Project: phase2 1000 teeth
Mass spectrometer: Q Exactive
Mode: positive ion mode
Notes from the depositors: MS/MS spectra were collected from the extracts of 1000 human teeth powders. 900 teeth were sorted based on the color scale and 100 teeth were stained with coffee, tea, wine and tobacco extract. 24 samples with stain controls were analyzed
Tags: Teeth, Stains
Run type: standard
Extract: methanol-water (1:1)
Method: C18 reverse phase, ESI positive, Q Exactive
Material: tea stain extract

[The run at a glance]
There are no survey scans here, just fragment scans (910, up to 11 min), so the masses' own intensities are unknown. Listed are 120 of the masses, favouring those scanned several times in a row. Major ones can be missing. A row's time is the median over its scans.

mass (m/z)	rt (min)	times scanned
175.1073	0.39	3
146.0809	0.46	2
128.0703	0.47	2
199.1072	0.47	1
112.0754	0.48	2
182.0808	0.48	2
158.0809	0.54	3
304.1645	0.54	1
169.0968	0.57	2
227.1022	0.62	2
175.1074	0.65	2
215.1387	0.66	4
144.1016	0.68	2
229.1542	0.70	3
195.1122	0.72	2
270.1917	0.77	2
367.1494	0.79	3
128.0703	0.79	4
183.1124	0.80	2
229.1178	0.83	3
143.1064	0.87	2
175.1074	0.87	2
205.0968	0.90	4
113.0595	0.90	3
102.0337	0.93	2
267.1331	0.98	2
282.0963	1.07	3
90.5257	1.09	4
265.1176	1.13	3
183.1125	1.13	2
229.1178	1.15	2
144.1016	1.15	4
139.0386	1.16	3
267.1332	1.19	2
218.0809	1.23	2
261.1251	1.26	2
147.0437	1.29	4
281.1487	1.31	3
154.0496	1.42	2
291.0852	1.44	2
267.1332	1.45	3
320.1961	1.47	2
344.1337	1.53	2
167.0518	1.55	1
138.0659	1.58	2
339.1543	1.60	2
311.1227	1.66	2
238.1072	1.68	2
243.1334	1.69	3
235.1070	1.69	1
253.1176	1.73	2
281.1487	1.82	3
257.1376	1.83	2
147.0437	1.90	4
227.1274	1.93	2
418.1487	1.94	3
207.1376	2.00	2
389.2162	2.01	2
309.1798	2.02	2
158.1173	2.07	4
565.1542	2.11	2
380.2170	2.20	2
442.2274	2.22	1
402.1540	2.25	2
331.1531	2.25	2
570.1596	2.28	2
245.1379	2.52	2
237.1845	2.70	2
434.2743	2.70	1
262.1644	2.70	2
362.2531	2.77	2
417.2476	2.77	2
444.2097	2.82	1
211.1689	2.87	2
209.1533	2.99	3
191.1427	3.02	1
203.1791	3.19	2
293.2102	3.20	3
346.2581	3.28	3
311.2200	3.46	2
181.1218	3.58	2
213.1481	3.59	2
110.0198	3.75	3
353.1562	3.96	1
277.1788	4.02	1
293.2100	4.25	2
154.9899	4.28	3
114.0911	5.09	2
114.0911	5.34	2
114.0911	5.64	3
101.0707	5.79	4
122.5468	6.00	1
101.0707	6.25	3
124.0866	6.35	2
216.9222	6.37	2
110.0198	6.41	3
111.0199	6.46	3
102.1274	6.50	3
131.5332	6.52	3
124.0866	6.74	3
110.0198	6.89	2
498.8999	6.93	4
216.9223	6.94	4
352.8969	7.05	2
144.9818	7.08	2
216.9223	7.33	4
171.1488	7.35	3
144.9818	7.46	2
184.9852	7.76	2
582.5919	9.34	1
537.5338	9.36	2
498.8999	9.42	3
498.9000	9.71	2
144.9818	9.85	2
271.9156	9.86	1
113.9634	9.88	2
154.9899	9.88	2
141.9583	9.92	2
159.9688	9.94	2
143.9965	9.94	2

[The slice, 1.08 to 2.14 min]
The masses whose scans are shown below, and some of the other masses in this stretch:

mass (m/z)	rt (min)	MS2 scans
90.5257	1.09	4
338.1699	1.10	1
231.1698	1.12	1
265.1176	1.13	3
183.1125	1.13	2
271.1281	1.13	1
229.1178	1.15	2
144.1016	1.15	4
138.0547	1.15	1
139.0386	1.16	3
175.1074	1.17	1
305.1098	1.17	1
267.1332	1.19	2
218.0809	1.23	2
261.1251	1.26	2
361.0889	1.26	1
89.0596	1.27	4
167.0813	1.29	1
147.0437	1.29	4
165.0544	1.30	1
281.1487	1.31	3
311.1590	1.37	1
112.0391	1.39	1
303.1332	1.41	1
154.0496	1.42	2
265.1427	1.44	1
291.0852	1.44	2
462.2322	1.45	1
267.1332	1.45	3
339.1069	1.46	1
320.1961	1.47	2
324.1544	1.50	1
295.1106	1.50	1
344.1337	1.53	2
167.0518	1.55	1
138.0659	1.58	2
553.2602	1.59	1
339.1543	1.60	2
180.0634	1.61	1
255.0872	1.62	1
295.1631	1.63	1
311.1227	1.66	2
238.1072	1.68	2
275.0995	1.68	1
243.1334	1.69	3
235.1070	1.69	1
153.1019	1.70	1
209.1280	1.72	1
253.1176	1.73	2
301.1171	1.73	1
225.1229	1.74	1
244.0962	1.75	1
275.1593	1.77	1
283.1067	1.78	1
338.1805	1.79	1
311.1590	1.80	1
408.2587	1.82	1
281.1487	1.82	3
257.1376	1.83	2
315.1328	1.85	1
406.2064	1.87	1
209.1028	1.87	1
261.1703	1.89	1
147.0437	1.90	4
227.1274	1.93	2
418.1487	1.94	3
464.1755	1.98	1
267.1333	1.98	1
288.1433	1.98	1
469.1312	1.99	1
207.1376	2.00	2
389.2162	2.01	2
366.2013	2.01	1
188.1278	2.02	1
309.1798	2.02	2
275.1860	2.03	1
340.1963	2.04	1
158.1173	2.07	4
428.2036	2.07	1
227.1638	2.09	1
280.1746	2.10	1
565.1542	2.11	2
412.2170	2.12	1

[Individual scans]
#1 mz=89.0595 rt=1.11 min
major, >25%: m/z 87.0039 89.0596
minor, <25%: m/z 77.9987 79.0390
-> Best ion formula, uncertain: C4H9O2+. A better scan would help confirm this.

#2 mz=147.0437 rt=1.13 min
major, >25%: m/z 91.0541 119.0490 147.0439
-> The ion is C9H7O2+.
Assigned peaks: 147.0439 = C9H7O2+ (precursor) | 119.0490 = C8H7O+ (CO lost) | 91.0541 = C7H7+ (C2O2 lost)

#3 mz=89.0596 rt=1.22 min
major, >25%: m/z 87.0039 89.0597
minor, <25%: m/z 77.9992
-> Best ion formula, uncertain: C4H9O2+. A better scan would help confirm this.

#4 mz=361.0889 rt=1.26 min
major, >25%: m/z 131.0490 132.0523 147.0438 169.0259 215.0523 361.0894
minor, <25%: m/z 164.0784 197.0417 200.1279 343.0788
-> [M+Na]+ of C16H18O8; a weak lead is O=C(C=Cc1ccc(O)cc1)OC1CC(O)(C(=O)O)CC(O)C1O or something close to it.
Assigned peaks: 361.0894 = C16H18NaO8+ (precursor) | 343.0788 = C16H16NaO7+ (H2O lost) | 215.0523 = C7H12NaO6+ | 197.0417 = C7H10NaO5+ | 169.0259 = C9H6NaO2+ | 147.0438 = C9H7O2+ | 131.0490 = C9H7O+
Structure candidates for C16H18O8 [M+Na]+, most likely first: O=C(C=Cc1ccc(O)cc1)OC1CC(O)(C(=O)O)CC(O)C1O: 0.36 | 4-P-Coumaroylquinic acid, O=C(C=Cc1ccc(O)cc1)OC1C(O)CC(O)(C(=O)O)CC1O: 0.03 | O=C(C=Cc1cccc(O)c1)OC1CC(O)(C(=O)O)CC(O)C1O (in silico): 0.03 | other: 0.58

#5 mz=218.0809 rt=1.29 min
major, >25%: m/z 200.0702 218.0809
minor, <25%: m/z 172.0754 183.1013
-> C12H12NO3+; most likely C12H11NO3 as [M+H]+. No structure assigned.
Assigned peaks: 218.0809 = C12H12NO3+ (precursor) | 200.0702 = C12H10NO2+ (H2O lost) | 172.0754 = C11H10NO+ (CH2O2 lost)

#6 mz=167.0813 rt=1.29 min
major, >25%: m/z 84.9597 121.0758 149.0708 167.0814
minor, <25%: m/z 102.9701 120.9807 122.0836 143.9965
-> C8H11N2O2+; most likely C8H10N2O2 as [M+H]+. No structure assigned.
Assigned peaks: 167.0814 = C8H11N2O2+ (precursor) | 149.0708 = C8H9N2O+ (H2O lost) | 122.0836 = C7H10N2+• | 121.0758 = C7H9N2+ (CH2O2 lost)

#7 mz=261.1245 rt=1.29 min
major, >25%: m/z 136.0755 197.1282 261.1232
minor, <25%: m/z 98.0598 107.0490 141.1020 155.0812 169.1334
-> C14H17N2O3+; most likely C14H16N2O3 as [M+H]+. No structure assigned.

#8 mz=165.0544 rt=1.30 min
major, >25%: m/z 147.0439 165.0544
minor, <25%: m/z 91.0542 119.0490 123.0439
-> The ion is C9H9O3+.
Assigned peaks: 165.0544 = C9H9O3+ (precursor) | 147.0439 = C9H7O2+ (H2O lost) | 123.0439 = C7H7O2+ (C2H2O lost) | 119.0490 = C8H7O+ (CH2O2 lost) | 91.0542 = C7H7+ (C2H2O3 lost)

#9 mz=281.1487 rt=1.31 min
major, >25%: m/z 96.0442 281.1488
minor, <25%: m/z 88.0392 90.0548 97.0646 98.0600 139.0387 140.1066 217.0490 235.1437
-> Best ion formula, uncertain: C14H21N2O4+.
Assigned peaks: 281.1488 = C14H21N2O4+ (precursor) | 235.1437 = C13H19N2O2+ (CH2O2 lost) | 140.1066 = C8H14NO+ | 139.0387 = C7H7O3+ | 98.0600 = C5H8NO+ | 97.0646 = C6H9O+ | 96.0442 = C5H6NO+ | 90.0548 = C3H8NO2+ | 88.0392 = C3H6NO2+

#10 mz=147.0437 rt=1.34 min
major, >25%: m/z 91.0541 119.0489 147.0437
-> The ion is C9H7O2+.
Assigned peaks: 147.0437 = C9H7O2+ (precursor) | 119.0489 = C8H7O+ (CO lost) | 91.0541 = C7H7+ (C2O2 lost)

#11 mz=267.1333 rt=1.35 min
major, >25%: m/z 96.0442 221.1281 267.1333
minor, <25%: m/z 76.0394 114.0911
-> C13H19N2O4+; most likely C13H18N2O4 as [M+H]+. No structure assigned.
Assigned peaks: 267.1333 = C13H19N2O4+ (precursor) | 221.1281 = C12H17N2O2+ (CH2O2 lost) | 114.0911 = C6H12NO+ | 96.0442 = C5H6NO+ | 76.0394 = C2H6NO2+
Structure candidates for C13H18N2O4 [M+H]+, most likely first: 4-methyl-2-[(2-pyridin-3-yloxyacetyl)amino]pentanoic acid, CC(C)CC(NC(=O)COc1cccnc1)C(=O)O: 0.24 | other: 0.76

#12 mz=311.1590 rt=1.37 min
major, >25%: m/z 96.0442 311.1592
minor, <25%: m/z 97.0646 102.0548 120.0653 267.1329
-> C15H23N2O5+ fits the precursor's mass; [M+H]+ of C15H22N2O5. Structure not assigned.
Assigned peaks: 311.1592 = C15H23N2O5+ (precursor) | 267.1329 = C13H19N2O4+ (C2H4O lost) | 120.0653 = C4H10NO3+ | 102.0548 = C4H8NO2+ | 97.0646 = C6H9O+ | 96.0442 = C5H6NO+

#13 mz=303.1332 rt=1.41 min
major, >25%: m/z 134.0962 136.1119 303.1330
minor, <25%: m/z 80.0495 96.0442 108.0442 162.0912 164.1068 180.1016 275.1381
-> C16H19N2O4+; most likely C16H18N2O4 as [M+H]+. No structure assigned. A better scan would help confirm this.
Assigned peaks: 303.1330 = C16H19N2O4+ (precursor) | 275.1381 = C15H19N2O3+ (CO lost) | 180.1016 = C10H14NO2+ | 164.1068 = C10H14NO+ | 162.0912 = C10H12NO+ | 136.1119 = C9H14N+ | 134.0962 = C9H12N+ | 108.0442 = C6H6NO+ | 96.0442 = C5H6NO+ | 80.0495 = C5H6N+

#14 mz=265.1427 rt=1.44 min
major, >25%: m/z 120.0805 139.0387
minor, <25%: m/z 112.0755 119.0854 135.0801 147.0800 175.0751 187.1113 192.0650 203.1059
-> Precursor loses C6H10O4 to 119.0854. Fragments with one fitting formula: 139.0387 C7H7O3+, 135.0801 C9H11O+, 120.0805 C8H10N+, 119.0854 C9H11+, 112.0755 C6H10NO+. Often a marker: 120.0805 (phenylalanine immonium); isomers are possible. No formula scored well. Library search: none.

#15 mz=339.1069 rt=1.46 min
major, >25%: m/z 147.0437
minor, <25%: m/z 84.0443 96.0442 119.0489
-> C16H19O8+; most likely C16H18O8 as [M+H]+. No structure assigned.
Assigned peaks: 147.0437 = C9H7O2+ | 119.0489 = C8H7O+
Structure candidates for C16H18O8 [M+H]+, most likely first: O=C(C=Cc1ccc(O)cc1)OC1CC(O)(C(=O)O)CC(O)C1O: 0.23 | 4-P-Coumaroylquinic acid, O=C(C=Cc1ccc(O)cc1)OC1C(O)CC(O)(C(=O)O)CC1O: 0.12 | O=C(C=Cc1ccc(O)cc1)OC1(C(=O)O)CC(O)C(O)C(O)C1: 0.05 | O=C(C=Cc1ccc(O)cc1)OC(=O)C1(O)CC(O)C(O)C(O)C1: 0.04 | other: 0.56

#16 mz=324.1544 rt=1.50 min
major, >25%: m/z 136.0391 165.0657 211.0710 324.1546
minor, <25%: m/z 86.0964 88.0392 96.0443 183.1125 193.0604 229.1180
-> C15H22N3O5+; most likely C15H22N3O5 as [M]+. No structure assigned.
Assigned peaks: 324.1546 = C15H22N3O5+ (precursor) | 229.1180 = C10H17N2O4+ (C5H5NO lost) | 211.0710 = C9H11N2O4+ | 193.0604 = C9H9N2O3+ | 183.1125 = C9H15N2O2+ | 165.0657 = C8H9N2O2+ | 136.0391 = C7H6NO2+ | 96.0443 = C5H6NO+ | 88.0392 = C3H6NO2+ | 86.0964 = C5H12N+
Structure candidates for C15H22N3O5 [M]+, most likely first: CC(C)CC(NC(=O)CNC(=O)C[n+]1cccc(O)c1)C(=O)O (in silico): 0.16 | other: 0.84

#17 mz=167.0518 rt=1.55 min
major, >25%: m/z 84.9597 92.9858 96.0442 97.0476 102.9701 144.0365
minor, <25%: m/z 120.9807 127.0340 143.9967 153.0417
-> No formula scored well. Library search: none.

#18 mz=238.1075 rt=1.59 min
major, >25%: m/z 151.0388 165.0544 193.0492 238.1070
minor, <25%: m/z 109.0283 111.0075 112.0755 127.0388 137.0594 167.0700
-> Best ion formula, uncertain: C12H16NO4+.
Assigned peaks: 238.1070 = C12H16NO4+ (precursor) | 193.0492 = C10H9O4+ (C2H7N lost) | 167.0700 = C9H11O3+ (C3H5NO lost) | 165.0544 = C9H9O3+ (C3H7NO lost) | 151.0388 = C8H7O3+ (C4H9NO lost) | 137.0594 = C8H9O2+ | 127.0388 = C6H7O3+ | 112.0755 = C6H10NO+ | 111.0075 = C5H3O3+ | 109.0283 = C6H5O2+

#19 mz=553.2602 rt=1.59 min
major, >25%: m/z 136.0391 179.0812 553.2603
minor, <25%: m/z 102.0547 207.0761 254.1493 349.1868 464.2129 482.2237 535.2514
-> Fragments with one fitting formula: 102.0547 C4H8NO2+. No formula scored well. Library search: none.

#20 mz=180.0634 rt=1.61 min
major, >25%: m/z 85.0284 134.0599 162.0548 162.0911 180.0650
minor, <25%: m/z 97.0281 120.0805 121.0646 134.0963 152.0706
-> C9H10NO3+; most likely C9H9NO3 as [M+H]+. No structure assigned.
Assigned peaks: 180.0650 = C9H10NO3+ (precursor) | 162.0548 = C9H8NO2+ (H2O lost) | 152.0706 = C8H10NO2+ (CO lost) | 134.0599 = C8H8NO+ (CH2O2 lost) | 121.0646 = C8H9O+ (CHNO2 lost) | 97.0281 = C5H5O2+ (C4H5NO lost) | 85.0284 = C4H5O2+ (C5H5NO lost)

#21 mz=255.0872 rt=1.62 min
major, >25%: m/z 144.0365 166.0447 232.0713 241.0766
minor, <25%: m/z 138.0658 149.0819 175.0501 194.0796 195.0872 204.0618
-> Fragments with one fitting formula: 149.0819 C7H9N4+. No formula scored well. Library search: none.

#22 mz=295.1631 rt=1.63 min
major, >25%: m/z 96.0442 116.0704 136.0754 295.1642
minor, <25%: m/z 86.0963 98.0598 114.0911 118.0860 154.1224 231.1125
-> Fragments with one fitting formula: 154.1224 C9H16NO+, 136.0754 C8H10NO+, 118.0860 C5H12NO2+, 116.0704 C5H10NO2+, 114.0911 C6H12NO+, 98.0598 C5H8NO+, 96.0442 C5H6NO+, 86.0963 C5H12N+. Often a marker: 136.0754 (tyrosine immonium); isomers are possible. No formula scored well. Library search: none.

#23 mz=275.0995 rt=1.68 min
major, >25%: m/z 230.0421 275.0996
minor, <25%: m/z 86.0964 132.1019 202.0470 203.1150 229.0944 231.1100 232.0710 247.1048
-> Best ion formula, uncertain: C12H16N2NaO4+.
Assigned peaks: 275.0996 = C12H16N2NaO4+ (precursor) | 247.1048 = C11H16N2NaO3+ (CO lost) | 231.1100 = C11H16N2NaO2+ (CO2 lost) | 230.0421 = C10H9NNaO4+ (C2H7N lost) | 229.0944 = C11H14N2NaO2+ (CH2O2 lost) | 203.1150 = C10H16N2NaO+ (C2O3 lost) | 202.0470 = C9H9NNaO3+ (C3H7NO lost) | 132.1019 = C6H14NO2+ | 86.0964 = C5H12N+

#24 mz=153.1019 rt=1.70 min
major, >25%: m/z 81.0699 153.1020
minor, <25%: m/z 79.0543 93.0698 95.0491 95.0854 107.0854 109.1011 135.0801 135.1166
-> C8H13N2O+; most likely C8H12N2O as [M+H]+. No structure assigned.
Assigned peaks: 153.1020 = C8H13N2O+ (precursor) | 95.0854 = C7H11+ (CH2N2O lost) | 95.0491 = C6H7O+ (C2H6N2 lost) | 93.0698 = C7H9+ (CH4N2O lost) | 81.0699 = C6H9+ (C2H4N2O lost) | 79.0543 = C6H7+ (C2H6N2O lost)

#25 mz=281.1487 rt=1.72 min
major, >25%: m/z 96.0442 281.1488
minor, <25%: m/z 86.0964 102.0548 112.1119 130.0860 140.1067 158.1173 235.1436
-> [M+H]+ of C14H20N2O4; a weak lead is 4-methyl-2-(2-pyridin-3-yloxypropanoylamino)pentanoic acid, CC(C)CC(NC(=O)C(C)Oc1cccnc1)C(=O)O or something close to it.
Assigned peaks: 281.1488 = C14H21N2O4+ (precursor) | 235.1436 = C13H19N2O2+ (CH2O2 lost) | 158.1173 = C8H16NO2+ | 140.1067 = C8H14NO+ | 130.0860 = C6H12NO2+ | 112.1119 = C7H14N+ | 102.0548 = C4H8NO2+ | 96.0442 = C5H6NO+ | 86.0964 = C5H12N+
Structure candidates for C14H20N2O4 [M+H]+, most likely first: 4-methyl-2-(2-pyridin-3-yloxypropanoylamino)pentanoic acid, CC(C)CC(NC(=O)C(C)Oc1cccnc1)C(=O)O: 0.42 | 3-methyl-2-(2-pyridin-3-yloxypropanoylamino)pentanoic acid, CCC(C)C(NC(=O)C(C)Oc1cccnc1)C(=O)O: 0.31 | other: 0.27

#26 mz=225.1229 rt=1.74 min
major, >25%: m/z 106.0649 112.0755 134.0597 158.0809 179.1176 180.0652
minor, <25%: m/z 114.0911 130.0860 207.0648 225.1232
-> C11H17N2O3+; most likely C11H16N2O3 as [M+H]+. No structure assigned. Likely class: Carboxylic acids and derivatives.
Assigned peaks: 225.1232 = C11H17N2O3+ (precursor) | 180.0652 = C9H10NO3+ (C2H7N lost) | 179.1176 = C10H15N2O+ (CH2O2 lost) | 158.0809 = C7H12NO3+ (C4H5N lost) | 134.0597 = C8H8NO+ (C3H9NO2 lost) | 130.0860 = C6H12NO2+ (C5H5NO lost) | 114.0911 = C6H12NO+ | 112.0755 = C6H10NO+ | 106.0649 = C7H8N+
Structure candidates for C11H16N2O3 [M+H]+, most likely first: CCNC(=O)CCC(C(=O)O)n1cccc1 (in silico): 0.15 | other: 0.85

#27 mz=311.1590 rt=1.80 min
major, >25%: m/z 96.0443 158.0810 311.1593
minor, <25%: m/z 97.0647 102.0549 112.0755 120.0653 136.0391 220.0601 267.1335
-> Tentative formulas, best first: C15H23N2O5+, score 0.81. The first would be C15H22N2O5 as [M+H]+. Assuming C15H23N2O5+: assigned product ions: 267.1335 C13H19N2O4+, 158.0810 C7H12NO3+, 136.0391 C7H6NO2+, 120.0653 C4H10NO3+, 112.0755 C6H10NO+, 102.0549 C4H8NO2+, 97.0647 C6H9O+, 96.0443 C5H6NO+. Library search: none.

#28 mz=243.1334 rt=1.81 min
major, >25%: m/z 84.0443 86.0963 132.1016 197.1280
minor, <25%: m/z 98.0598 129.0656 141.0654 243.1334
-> C11H19N2O4+; most likely C11H18N2O4 as [M+H]+. No structure assigned.
Assigned peaks: 243.1334 = C11H19N2O4+ (precursor) | 197.1280 = C10H17N2O2+ (CH2O2 lost) | 141.0654 = C6H9N2O2+ | 132.1016 = C6H14NO2+ | 129.0656 = C5H9N2O2+ | 98.0598 = C5H8NO+ | 86.0963 = C5H12N+ | 84.0443 = C4H6NO+
Structure candidates for C11H18N2O4 [M+H]+, most likely first: 3-(5-butan-2-yl-3,6-dioxopiperazin-2-yl)propanoic acid, CCC(C)C1NC(=O)C(CCC(=O)O)NC1=O: 0.07 | PyroglutamylIsoleucine, CCC(C)C(NC(=O)C1CCC(=O)N1)C(=O)O: 0.06 | Pyroglutamylleucine, CC(C)CC(NC(=O)C1CCC(=O)N1)C(=O)O: 0.05 | other: 0.82

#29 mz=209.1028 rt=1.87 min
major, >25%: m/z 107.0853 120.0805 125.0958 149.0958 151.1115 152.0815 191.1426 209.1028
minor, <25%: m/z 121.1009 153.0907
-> Best ion formula, uncertain: C9H13N4O2+. This spectrum alone may not be enough to confirm it.

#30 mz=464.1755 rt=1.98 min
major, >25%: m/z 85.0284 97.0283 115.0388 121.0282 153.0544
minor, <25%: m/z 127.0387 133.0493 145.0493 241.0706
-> Level 3: C19H26O12 | [M+NH4]+ | Gaultherin or isomer | COC(=O)c1ccccc1OC1OC(COC2OCC(O)C(O)C2O)C(O)C(O)C1O.
Assigned peaks: 241.0706 = C11H13O6+ | 153.0544 = C8H9O3+ | 145.0493 = C6H9O4+ | 133.0493 = C5H9O4+ | 127.0387 = C6H7O3+ | 121.0282 = C7H5O2+ | 115.0388 = C5H7O3+ | 97.0283 = C5H5O2+ | 85.0284 = C4H5O2+

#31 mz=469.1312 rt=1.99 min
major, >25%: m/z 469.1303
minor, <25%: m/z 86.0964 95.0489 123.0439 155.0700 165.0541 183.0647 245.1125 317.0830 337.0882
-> Elutes with scan 30, and the two masses fit one molecule, C19H26O12, as [M+NH4]+ there and [M+Na]+ here. From this scan alone: Precursor loses C5H8O4 to 337.0882. Fragments with one fitting formula: 155.0700 C8H11O3+, 123.0439 C7H7O2+, 95.0489 C6H7O+, 86.0964 C5H12N+. Often a marker: 86.0964 (leucine or isoleucine immonium); isomers are possible. No formula scored well. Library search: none.

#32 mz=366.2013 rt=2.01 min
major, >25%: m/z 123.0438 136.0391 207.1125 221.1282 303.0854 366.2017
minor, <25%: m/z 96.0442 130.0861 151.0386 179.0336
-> Best ion formula, uncertain: C18H28N3O5+.
Assigned peaks: 366.2017 = C18H28N3O5+ (precursor) | 221.1282 = C12H17N2O2+ | 207.1125 = C11H15N2O2+ | 179.0336 = C9H7O4+ | 151.0386 = C8H7O3+ | 136.0391 = C7H6NO2+ | 130.0861 = C6H12NO2+ | 123.0438 = C7H7O2+ | 96.0442 = C5H6NO+

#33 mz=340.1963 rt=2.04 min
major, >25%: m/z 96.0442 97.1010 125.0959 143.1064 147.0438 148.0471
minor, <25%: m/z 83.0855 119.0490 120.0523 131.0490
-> Best ion formula, uncertain: C14H30NO8+. Another ion of the same compound would help confirm this.
Assigned peaks: 147.0438 = C9H7O2+ | 143.1064 = C8H15O2+ | 131.0490 = C9H7O+ | 125.0959 = C8H13O+ | 119.0490 = C8H7O+ | 97.1010 = C7H13+ | 83.0855 = C6H11+

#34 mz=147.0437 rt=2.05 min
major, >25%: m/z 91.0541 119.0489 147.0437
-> The ion is C9H7O2+.
Assigned peaks: 147.0437 = C9H7O2+ (precursor) | 119.0489 = C8H7O+ (CO lost) | 91.0541 = C7H7+ (C2O2 lost)

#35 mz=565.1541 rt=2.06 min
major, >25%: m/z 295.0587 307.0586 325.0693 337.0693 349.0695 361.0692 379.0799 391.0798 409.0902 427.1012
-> C26H28O14, seen as [M+H]+. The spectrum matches Isoschaftoside, c1(O)ccc(-c2cc(=O)c3c(O)c(C4OCC(O)C(O)C4O)c(O)c(C4OC(CO)C(O)C(O)C4O)c3o2)cc1 (MSI level 2). The isomer Schaftoside (O=c1cc(-c2ccc(O)cc2)oc2c(C3OCC(O)C(O)C3O)c(O)c(C3OC(CO)C(O)C(O)C3O)c(O)c12) fits about as well.
Assigned peaks: 427.1012 = C22H19O9+ | 337.0693 = C19H13O6+ | 325.0693 = C18H13O6+ | 307.0586 = C18H11O5+ | 295.0587 = C17H11O5+

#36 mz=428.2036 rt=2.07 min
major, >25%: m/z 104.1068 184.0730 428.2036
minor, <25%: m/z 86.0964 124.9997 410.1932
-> Probably LPC 9:1;O2, C17H34NO9P, as [M+H]+.
Assigned peaks: 428.2036 = C17H35NO9P+ (precursor) | 410.1932 = C17H33NO8P+ (H2O lost) | 184.0730 = C5H15NO4P+ | 124.9997 = C2H6O4P+ | 104.1068 = C5H14NO+ | 86.0964 = C5H12N+

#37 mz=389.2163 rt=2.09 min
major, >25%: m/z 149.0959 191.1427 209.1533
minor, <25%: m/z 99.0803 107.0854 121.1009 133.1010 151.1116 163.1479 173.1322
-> C19H33O8+; most likely C19H32O8 as [M+H]+. No structure assigned.
Assigned peaks: 209.1533 = C13H21O2+ | 191.1427 = C13H19O+ | 173.1322 = C13H17+ | 163.1479 = C12H19+ | 151.1116 = C10H15O+ | 149.0959 = C10H13O+ | 133.1010 = C10H13+ | 121.1009 = C9H13+ | 107.0854 = C8H11+ | 99.0803 = C6H11O+

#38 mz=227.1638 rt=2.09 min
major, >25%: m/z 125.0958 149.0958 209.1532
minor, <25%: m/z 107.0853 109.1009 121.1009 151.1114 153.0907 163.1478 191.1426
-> C13H23O3+; most likely C13H22O3 as [M+H]+. No structure assigned.
Assigned peaks: 209.1532 = C13H21O2+ (H2O lost) | 191.1426 = C13H19O+ (2 H2O lost) | 163.1478 = C12H19+ (CH2O2 + H2O lost) | 153.0907 = C9H13O2+ (C4H10O lost) | 151.1114 = C10H15O+ (C3H8O2 lost) | 149.0958 = C10H13O+ | 125.0958 = C8H13O+ | 121.1009 = C9H13+ | 109.1009 = C8H13+ | 107.0853 = C8H11+

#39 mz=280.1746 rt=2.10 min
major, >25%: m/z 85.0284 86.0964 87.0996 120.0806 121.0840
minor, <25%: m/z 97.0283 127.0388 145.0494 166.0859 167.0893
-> Best ion formula, uncertain: C12H26NO6+. Another ion of the same compound would help confirm this.
Assigned peaks: 166.0859 = C9H12NO2+ | 145.0494 = C6H9O4+ | 127.0388 = C6H7O3+ | 97.0283 = C5H5O2+ | 85.0284 = C4H5O2+

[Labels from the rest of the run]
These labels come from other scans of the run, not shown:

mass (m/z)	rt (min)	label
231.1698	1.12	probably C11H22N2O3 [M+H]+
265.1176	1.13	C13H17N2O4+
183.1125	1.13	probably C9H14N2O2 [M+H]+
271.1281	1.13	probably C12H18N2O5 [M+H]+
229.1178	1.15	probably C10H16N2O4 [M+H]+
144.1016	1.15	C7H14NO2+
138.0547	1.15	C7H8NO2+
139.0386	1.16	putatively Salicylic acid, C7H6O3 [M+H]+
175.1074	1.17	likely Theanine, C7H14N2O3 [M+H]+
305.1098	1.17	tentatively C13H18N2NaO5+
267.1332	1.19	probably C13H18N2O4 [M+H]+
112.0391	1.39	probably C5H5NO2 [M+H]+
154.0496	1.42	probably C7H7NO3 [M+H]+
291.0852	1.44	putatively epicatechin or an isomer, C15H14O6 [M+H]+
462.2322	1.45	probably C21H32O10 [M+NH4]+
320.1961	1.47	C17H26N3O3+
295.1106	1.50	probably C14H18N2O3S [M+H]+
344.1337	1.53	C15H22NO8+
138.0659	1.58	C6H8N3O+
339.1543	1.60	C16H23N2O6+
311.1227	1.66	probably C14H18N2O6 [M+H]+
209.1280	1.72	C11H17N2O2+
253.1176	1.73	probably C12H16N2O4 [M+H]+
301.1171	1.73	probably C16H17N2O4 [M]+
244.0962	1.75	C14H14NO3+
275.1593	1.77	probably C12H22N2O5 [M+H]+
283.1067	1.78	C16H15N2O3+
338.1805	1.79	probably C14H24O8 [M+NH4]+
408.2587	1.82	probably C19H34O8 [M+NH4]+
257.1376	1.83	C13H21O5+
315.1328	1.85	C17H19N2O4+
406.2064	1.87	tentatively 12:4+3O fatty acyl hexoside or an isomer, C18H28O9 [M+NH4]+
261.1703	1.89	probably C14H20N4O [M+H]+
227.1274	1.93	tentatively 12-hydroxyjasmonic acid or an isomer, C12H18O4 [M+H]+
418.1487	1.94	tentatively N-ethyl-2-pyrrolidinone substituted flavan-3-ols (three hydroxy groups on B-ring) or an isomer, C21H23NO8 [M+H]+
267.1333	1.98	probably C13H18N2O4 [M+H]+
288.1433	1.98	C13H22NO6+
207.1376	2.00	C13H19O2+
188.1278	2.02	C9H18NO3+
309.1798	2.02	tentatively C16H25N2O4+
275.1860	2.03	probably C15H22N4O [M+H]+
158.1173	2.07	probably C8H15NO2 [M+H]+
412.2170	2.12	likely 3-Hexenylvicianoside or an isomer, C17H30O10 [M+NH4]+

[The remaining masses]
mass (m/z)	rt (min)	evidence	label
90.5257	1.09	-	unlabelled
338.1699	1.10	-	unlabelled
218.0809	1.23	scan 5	probably C12H11NO3 [M+H]+
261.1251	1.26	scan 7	probably C14H16N2O3 [M+H]+
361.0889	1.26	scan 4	tentatively O=C(C=Cc1ccc(O)cc1)OC1CC(O)(C(=O)O)CC(O)C1O or an isomer, C16H18O8 [M+Na]+
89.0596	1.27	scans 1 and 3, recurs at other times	tentatively C4H9O2+ (perhaps background, or a peak's tail)
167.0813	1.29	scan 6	probably C8H10N2O2 [M+H]+
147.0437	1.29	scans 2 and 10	C9H7O2+
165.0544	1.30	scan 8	C9H9O3+
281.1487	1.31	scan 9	tentatively C14H21N2O4+
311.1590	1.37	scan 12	probably C15H22N2O5 [M+H]+
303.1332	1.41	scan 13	probably C16H18N2O4 [M+H]+
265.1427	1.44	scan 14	unlabelled
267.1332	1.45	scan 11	probably C13H18N2O4 [M+H]+
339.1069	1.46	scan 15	probably C16H18O8 [M+H]+
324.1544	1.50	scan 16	probably C15H22N3O5 [M]+
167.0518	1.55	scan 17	unlabelled
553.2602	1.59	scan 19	unlabelled
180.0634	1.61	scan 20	probably C9H9NO3 [M+H]+
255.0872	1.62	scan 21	unlabelled
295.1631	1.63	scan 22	unlabelled
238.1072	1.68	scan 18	tentatively C12H16NO4+
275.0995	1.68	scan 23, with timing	probably [M+Na]+ of the molecule that gives 253.1176 (C12H16N2O4)
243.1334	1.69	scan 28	probably C11H18N2O4 [M+H]+
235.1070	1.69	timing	probably [M+H-H2O]+ of the molecule that gives 253.1176 (C12H16N2O4)
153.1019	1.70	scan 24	probably C8H12N2O [M+H]+
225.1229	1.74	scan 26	probably C11H16N2O3 [M+H]+
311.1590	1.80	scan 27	unlabelled
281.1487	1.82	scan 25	tentatively 4-methyl-2-(2-pyridin-3-yloxypropanoylamino)pentanoic acid or an isomer, C14H20N2O4 [M+H]+
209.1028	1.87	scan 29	tentatively C9H13N4O2+
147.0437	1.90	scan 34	C9H7O2+
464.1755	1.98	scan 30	tentatively Gaultherin or an isomer, C19H26O12 [M+NH4]+
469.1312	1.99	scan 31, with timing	probably [M+Na]+ of the molecule that gives 464.1755 (tentatively Gaultherin or an isomer)
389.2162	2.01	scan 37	probably C19H32O8 [M+H]+
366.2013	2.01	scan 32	tentatively C18H28N3O5+
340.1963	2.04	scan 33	tentatively C14H30NO8+
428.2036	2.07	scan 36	likely LPC 9:1;O2, C17H34NO9P [M+H]+
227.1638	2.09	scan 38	probably C13H22O3 [M+H]+
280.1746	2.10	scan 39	tentatively C12H26NO6+
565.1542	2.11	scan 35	putatively Isoschaftoside or an isomer, C26H28O14 [M+H]+

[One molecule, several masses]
- At 1.73 min, 3 masses probably come from one molecule, C12H16N2O4: 253.1176 [M+H]+, 275.0995 [M+Na]+ and 235.1070 [M+H-H2O]+.
- At 1.98 min, 2 masses probably come from one molecule, tentatively Gaultherin or an isomer (C19H26O12): 464.1755 [M+NH4]+ and 469.1312 [M+Na]+.